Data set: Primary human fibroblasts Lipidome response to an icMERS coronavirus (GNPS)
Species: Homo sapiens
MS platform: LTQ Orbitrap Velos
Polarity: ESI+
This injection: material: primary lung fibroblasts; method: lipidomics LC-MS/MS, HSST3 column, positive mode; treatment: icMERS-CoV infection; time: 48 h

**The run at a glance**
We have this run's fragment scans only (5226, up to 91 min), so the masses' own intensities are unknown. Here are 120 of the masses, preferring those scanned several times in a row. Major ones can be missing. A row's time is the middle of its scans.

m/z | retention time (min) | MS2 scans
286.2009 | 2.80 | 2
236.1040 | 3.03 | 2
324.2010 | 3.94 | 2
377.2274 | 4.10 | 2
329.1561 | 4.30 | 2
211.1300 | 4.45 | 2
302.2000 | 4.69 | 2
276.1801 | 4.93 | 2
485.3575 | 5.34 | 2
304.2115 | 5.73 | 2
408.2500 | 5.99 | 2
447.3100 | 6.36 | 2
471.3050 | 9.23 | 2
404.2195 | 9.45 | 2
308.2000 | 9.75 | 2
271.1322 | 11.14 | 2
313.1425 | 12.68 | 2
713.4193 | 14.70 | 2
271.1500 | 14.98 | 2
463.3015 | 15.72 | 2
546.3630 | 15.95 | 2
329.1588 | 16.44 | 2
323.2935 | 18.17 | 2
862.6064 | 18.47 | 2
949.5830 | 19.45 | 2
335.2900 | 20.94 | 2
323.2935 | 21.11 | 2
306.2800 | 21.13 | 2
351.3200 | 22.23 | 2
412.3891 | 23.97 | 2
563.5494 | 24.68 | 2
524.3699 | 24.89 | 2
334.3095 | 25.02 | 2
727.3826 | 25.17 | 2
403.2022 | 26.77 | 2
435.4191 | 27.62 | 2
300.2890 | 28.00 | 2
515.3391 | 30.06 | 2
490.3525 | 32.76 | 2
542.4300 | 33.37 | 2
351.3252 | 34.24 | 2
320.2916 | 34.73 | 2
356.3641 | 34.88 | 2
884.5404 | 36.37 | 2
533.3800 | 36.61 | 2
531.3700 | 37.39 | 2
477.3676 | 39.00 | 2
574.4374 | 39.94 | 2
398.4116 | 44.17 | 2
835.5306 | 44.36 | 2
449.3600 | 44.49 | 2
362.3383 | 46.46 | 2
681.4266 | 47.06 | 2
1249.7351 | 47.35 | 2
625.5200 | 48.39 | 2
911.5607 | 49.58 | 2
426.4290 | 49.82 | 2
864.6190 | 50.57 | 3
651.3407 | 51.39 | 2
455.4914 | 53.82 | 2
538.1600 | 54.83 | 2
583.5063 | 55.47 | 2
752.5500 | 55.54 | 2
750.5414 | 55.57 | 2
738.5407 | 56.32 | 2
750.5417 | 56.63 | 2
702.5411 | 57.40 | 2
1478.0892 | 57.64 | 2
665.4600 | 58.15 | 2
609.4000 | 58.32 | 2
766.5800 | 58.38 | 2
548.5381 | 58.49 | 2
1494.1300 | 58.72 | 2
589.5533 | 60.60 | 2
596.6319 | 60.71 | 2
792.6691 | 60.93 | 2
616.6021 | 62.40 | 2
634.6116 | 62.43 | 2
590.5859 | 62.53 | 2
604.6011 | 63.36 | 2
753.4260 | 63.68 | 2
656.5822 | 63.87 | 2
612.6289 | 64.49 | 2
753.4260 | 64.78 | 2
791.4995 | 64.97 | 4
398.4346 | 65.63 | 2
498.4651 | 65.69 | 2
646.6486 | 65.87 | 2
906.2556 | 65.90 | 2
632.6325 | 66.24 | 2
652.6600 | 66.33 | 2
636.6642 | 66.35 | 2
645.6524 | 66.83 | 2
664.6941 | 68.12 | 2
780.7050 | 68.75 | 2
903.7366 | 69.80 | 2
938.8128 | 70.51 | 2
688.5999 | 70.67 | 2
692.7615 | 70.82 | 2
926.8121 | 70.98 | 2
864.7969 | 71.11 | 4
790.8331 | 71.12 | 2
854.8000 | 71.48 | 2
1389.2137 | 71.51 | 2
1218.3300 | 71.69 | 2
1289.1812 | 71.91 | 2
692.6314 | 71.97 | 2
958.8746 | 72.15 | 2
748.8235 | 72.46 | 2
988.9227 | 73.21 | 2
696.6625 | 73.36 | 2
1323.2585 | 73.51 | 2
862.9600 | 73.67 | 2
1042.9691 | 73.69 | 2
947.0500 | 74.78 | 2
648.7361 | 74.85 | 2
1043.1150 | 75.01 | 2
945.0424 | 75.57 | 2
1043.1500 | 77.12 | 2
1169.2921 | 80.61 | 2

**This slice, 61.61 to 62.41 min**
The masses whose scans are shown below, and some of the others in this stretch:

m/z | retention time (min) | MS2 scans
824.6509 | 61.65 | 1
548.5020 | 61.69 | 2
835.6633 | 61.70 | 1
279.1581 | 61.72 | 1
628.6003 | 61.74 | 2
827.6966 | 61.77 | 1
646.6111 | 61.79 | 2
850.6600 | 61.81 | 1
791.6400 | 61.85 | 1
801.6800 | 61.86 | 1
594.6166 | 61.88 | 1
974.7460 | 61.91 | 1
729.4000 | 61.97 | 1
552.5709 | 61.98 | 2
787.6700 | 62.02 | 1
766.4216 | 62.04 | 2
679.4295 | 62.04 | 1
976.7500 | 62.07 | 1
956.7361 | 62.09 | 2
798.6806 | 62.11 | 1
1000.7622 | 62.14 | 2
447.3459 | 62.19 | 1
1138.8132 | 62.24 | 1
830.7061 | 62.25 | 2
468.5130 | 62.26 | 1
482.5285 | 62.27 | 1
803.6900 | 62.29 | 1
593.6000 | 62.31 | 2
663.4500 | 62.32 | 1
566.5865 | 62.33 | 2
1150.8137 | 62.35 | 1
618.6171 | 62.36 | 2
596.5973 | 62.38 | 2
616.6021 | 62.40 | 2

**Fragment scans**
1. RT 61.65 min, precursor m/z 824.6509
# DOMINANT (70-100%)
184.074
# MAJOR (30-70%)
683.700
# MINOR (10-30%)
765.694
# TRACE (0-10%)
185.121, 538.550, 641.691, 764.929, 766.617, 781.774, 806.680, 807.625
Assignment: Lipid: PC O-40:4 (C48H90NO7P, [M+H]+). Only the total of carbons and double bonds is known.
Peak formulas, by exact mass:
- m/z 184.074 C5H15NO4P+

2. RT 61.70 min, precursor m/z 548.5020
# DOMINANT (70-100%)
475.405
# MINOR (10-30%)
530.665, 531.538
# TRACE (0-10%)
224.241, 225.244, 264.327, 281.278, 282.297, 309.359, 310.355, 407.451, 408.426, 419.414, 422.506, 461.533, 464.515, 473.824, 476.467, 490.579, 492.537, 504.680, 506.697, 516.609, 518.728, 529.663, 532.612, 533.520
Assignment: Best ion formula, uncertain: C35H66NO3+. This scan alone may not settle the call.

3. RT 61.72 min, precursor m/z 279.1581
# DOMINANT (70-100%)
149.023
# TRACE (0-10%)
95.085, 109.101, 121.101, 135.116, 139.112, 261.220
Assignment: Tentatively Dibutyl phthalate, CCCCOC(=O)c1ccccc1C(=O)OCCCC or a related isomer (C16H22O4, [M+H]+). Confidence 0.52. Likely class: Benzene and substituted derivatives.
Peak formulas, by exact mass:
- m/z 149.023 C8H5O3+

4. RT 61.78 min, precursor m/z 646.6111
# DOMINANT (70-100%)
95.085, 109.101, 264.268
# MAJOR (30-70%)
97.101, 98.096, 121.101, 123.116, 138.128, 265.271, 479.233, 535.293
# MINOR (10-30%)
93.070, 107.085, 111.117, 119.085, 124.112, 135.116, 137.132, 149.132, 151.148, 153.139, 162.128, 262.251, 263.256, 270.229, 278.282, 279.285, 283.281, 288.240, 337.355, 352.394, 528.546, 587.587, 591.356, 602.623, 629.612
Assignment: Likely the lipid Cer 42:3;O2 (C42H79NO3, [M+H]+). Confidence 0.79.
Peak formulas, by exact mass:
- m/z 93.070 C7H9+
- m/z 95.085 C7H11+
- m/z 97.101 C7H13+
- m/z 98.096 C6H12N+
- m/z 107.085 C8H11+
- m/z 109.101 C8H13+
- m/z 111.117 C8H15+
- m/z 119.085 C9H11+
- m/z 121.101 C9H13+
- m/z 123.116 C9H15+
- m/z 124.112 C8H14N+
- m/z 135.116 C10H15+
- m/z 137.132 C10H17+
- m/z 138.128 C9H16N+
- m/z 149.132 C11H17+
- m/z 151.148 C11H19+
- m/z 162.128 C11H16N+
- m/z 262.251 C18H32N+
- m/z 264.268 C18H34N+
- m/z 352.394 C24H50N+
- m/z 602.623 C41H80NO+ (loss of CO2)
- m/z 629.612 C42H79NO2+•

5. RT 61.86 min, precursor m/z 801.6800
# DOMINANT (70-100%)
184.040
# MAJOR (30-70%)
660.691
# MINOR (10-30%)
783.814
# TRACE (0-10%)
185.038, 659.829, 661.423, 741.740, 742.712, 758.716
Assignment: Best ion formula, uncertain: C46H94N2O6P+. This scan alone may not settle the call.

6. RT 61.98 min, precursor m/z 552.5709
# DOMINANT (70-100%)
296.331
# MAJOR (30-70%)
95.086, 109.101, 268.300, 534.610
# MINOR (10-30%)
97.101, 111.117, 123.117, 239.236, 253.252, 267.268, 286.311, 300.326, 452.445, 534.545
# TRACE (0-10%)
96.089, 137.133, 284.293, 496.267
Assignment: Best ion formula, uncertain: C36H74NO2+. This scan alone may not settle the call. Confidence 0.73.
Peak formulas, by exact mass:
- m/z 95.086 C7H11+
- m/z 97.101 C7H13+
- m/z 109.101 C8H13+
- m/z 111.117 C8H15+
- m/z 123.117 C9H15+
- m/z 137.133 C10H17+
- m/z 239.236 C16H31O+
- m/z 253.252 C17H33O+
- m/z 267.268 C18H35O+
- m/z 268.300 C18H38N+
- m/z 284.293 C18H38NO+
- m/z 286.311 C18H40NO+
- m/z 296.331 C20H42N+
- m/z 300.326 C19H42NO+
- m/z 452.445 C29H58NO2+

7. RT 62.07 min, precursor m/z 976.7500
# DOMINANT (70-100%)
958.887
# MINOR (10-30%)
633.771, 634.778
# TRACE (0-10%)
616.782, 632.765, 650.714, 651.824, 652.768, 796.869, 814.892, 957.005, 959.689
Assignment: Best ion formula, uncertain: C54H104NO13+. The selected precursor is its M+2 isotope peak.

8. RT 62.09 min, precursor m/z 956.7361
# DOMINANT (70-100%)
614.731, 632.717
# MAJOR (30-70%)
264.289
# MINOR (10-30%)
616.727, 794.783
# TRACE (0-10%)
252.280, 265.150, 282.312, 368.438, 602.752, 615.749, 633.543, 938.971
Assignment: The ion is C54H102NO12+. This scan alone may not settle the call.

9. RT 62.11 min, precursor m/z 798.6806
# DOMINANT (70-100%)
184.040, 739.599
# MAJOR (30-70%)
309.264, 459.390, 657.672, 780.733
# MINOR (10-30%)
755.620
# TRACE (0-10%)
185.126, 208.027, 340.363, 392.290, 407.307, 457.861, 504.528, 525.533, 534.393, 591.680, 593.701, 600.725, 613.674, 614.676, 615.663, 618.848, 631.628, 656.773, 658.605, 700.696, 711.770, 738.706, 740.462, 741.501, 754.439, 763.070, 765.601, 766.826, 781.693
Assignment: The ion is C47H92NO8+. This scan alone may not settle the call.

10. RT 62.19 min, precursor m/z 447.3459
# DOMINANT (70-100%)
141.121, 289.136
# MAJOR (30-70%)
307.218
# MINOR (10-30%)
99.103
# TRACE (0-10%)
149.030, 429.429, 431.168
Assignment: Best ion formula, uncertain: C28H47O4+. This scan alone may not settle the call. Much of the strong signal is not assigned to this ion.

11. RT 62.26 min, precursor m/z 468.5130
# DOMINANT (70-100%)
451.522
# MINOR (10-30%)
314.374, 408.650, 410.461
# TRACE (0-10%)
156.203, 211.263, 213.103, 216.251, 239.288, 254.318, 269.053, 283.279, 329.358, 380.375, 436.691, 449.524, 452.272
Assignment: Best ion formula, uncertain: C31H66NO+. This scan alone may not settle the call.

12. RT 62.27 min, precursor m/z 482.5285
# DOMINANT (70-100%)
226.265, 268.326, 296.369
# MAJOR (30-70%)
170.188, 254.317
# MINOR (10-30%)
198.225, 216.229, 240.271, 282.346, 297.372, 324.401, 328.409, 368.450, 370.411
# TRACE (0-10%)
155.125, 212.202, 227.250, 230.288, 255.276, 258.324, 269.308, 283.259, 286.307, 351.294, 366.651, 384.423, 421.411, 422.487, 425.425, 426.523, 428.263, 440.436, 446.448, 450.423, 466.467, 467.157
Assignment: Best ion formula, uncertain: C32H68NO+. This scan alone may not settle the call. Much of the strong signal is not assigned to this ion.

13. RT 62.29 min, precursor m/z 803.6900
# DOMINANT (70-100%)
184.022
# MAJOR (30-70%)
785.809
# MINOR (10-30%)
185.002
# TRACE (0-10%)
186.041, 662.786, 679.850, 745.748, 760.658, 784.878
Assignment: Best ion formula, uncertain: C46H94N2O6P+. The selected precursor is its M+2 isotope peak.

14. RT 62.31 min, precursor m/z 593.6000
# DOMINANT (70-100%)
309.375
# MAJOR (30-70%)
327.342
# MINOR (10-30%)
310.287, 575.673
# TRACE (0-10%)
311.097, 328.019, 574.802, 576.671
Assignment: Best ion formula, uncertain: C38H77N2O2+. This scan alone may not settle the call. Much of the strong signal is not assigned to this ion.

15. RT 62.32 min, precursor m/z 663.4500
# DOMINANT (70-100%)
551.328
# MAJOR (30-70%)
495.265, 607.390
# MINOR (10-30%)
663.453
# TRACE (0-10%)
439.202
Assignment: Likely Tris(2,4-di-tert-butylphenyl)phosphate, CC(C)(C)c1ccc(OP(=O)(Oc2ccc(C(C)(C)C)cc2C(C)(C)C)Oc2ccc(C(C)(C)C)cc2C(C)(C)C)c(C(C)(C)C)c1 or a close isomer (C42H63O4P, [M+H]+). Confidence 0.75. Likely class: Organic phosphoric acids and derivatives.
Candidates for C42H63O4P [M+H]+, with the chance of each:
- Tris(2,4-di-tert-butylphenyl)phosphate, CC(C)(C)c1ccc(OP(=O)(Oc2ccc(C(C)(C)C)cc2C(C)(C)C)Oc2ccc(C(C)(C)C)cc2C(C)(C)C)c(C(C)(C)C)c1: 40%
- tris(3,5-ditert-butylphenyl) phosphate, CC(C)(C)c1cc(OP(=O)(Oc2cc(C(C)(C)C)cc(C(C)(C)C)c2)Oc2cc(C(C)(C)C)cc(C(C)(C)C)c2)cc(C(C)(C)C)c1: 4%
- other: 56%
Peak formulas, by exact mass:
- m/z 439.202 C26H32O4P+
- m/z 495.265 C30H40O4P+
- m/z 551.328 C34H48O4P+
- m/z 607.390 C38H56O4P+ (loss of C4H8)
- m/z 663.453 precursor

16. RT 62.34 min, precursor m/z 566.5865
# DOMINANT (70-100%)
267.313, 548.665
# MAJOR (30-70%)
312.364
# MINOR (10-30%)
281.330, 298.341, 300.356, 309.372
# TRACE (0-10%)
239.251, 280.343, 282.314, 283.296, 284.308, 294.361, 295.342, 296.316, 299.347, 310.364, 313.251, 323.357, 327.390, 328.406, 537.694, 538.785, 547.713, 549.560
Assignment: The ion is C37H76NO2+. This scan alone may not settle the call. Much of the strong signal is not assigned to this ion.

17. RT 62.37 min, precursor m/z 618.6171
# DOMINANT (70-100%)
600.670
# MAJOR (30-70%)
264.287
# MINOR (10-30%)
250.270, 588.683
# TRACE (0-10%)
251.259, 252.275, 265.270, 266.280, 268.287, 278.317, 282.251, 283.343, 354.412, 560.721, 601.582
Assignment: The ion is C41H80NO2+. This scan alone may not settle the call. Much of the strong signal is not assigned to this ion.

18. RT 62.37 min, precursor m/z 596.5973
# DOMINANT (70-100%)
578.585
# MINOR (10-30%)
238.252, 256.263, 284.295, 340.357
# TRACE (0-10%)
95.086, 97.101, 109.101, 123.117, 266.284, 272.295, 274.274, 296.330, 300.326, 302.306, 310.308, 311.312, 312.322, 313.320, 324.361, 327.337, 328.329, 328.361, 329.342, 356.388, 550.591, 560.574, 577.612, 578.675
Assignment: A weak lead: Cer 38:0;O2, C38H77NO3, [M+H]+. Confidence 0.58.
Peak formulas, by exact mass:
- m/z 238.252 C16H32N+
- m/z 256.263 C16H34NO+
- m/z 266.284 C18H36N+
- m/z 274.274 C16H36NO2+
- m/z 284.295 C18H38NO+
- m/z 300.326 C19H42NO+
- m/z 340.357 C22H46NO+
- m/z 560.574 C38H74NO+ (loss of 2 H2O)
- m/z 578.585 C38H76NO2+ (loss of H2O)

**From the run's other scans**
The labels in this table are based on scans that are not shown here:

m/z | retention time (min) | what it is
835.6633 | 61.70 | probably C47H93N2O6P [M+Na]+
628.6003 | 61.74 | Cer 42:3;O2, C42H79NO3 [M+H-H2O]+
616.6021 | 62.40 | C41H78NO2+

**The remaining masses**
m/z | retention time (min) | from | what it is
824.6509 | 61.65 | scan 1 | PC O-40:4, C48H90NO7P [M+H]+
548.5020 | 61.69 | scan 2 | tentatively C35H66NO3+
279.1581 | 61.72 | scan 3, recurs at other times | tentatively Dibutyl phthalate or an isomer, C16H22O4 [M+H]+, usually a lab contaminant (perhaps background, or a peak's tail)
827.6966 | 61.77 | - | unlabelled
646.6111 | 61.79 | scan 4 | likely Cer 42:3;O2, C42H79NO3 [M+H]+
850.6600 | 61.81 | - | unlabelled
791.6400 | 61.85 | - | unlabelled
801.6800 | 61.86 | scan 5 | tentatively C46H94N2O6P+
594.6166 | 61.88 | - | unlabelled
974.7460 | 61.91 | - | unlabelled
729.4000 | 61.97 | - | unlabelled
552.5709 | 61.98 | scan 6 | tentatively C36H74NO2+
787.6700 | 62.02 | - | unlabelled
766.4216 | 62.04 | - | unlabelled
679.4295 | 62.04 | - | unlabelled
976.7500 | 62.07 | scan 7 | perhaps an isotope peak of C54H104NO13+
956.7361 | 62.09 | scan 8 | probably C54H102NO12+
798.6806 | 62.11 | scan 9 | probably C47H92NO8+
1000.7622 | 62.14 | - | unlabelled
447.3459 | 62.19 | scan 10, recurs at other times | tentatively C28H47O4+ (the spectrum may be mixed) (perhaps background, or a peak's tail)
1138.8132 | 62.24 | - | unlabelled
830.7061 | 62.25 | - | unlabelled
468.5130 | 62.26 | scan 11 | tentatively C31H66NO+
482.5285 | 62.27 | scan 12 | tentatively C32H68NO+ (the spectrum may be mixed)
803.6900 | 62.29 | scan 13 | perhaps an isotope peak of C46H94N2O6P+
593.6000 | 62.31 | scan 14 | tentatively C38H77N2O2+ (the spectrum may be mixed)
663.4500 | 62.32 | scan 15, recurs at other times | likely Tris(2,4-di-tert-butylphenyl)phosphate or an isomer, C42H63O4P [M+H]+, usually a lab contaminant (perhaps background, or a peak's tail)
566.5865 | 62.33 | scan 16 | probably C37H76NO2+ (the spectrum may be mixed)
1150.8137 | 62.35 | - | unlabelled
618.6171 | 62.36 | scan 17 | probably C41H80NO2+ (the spectrum may be mixed)
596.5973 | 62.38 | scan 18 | tentatively Cer 38:0;O2, C38H77NO3 [M+H]+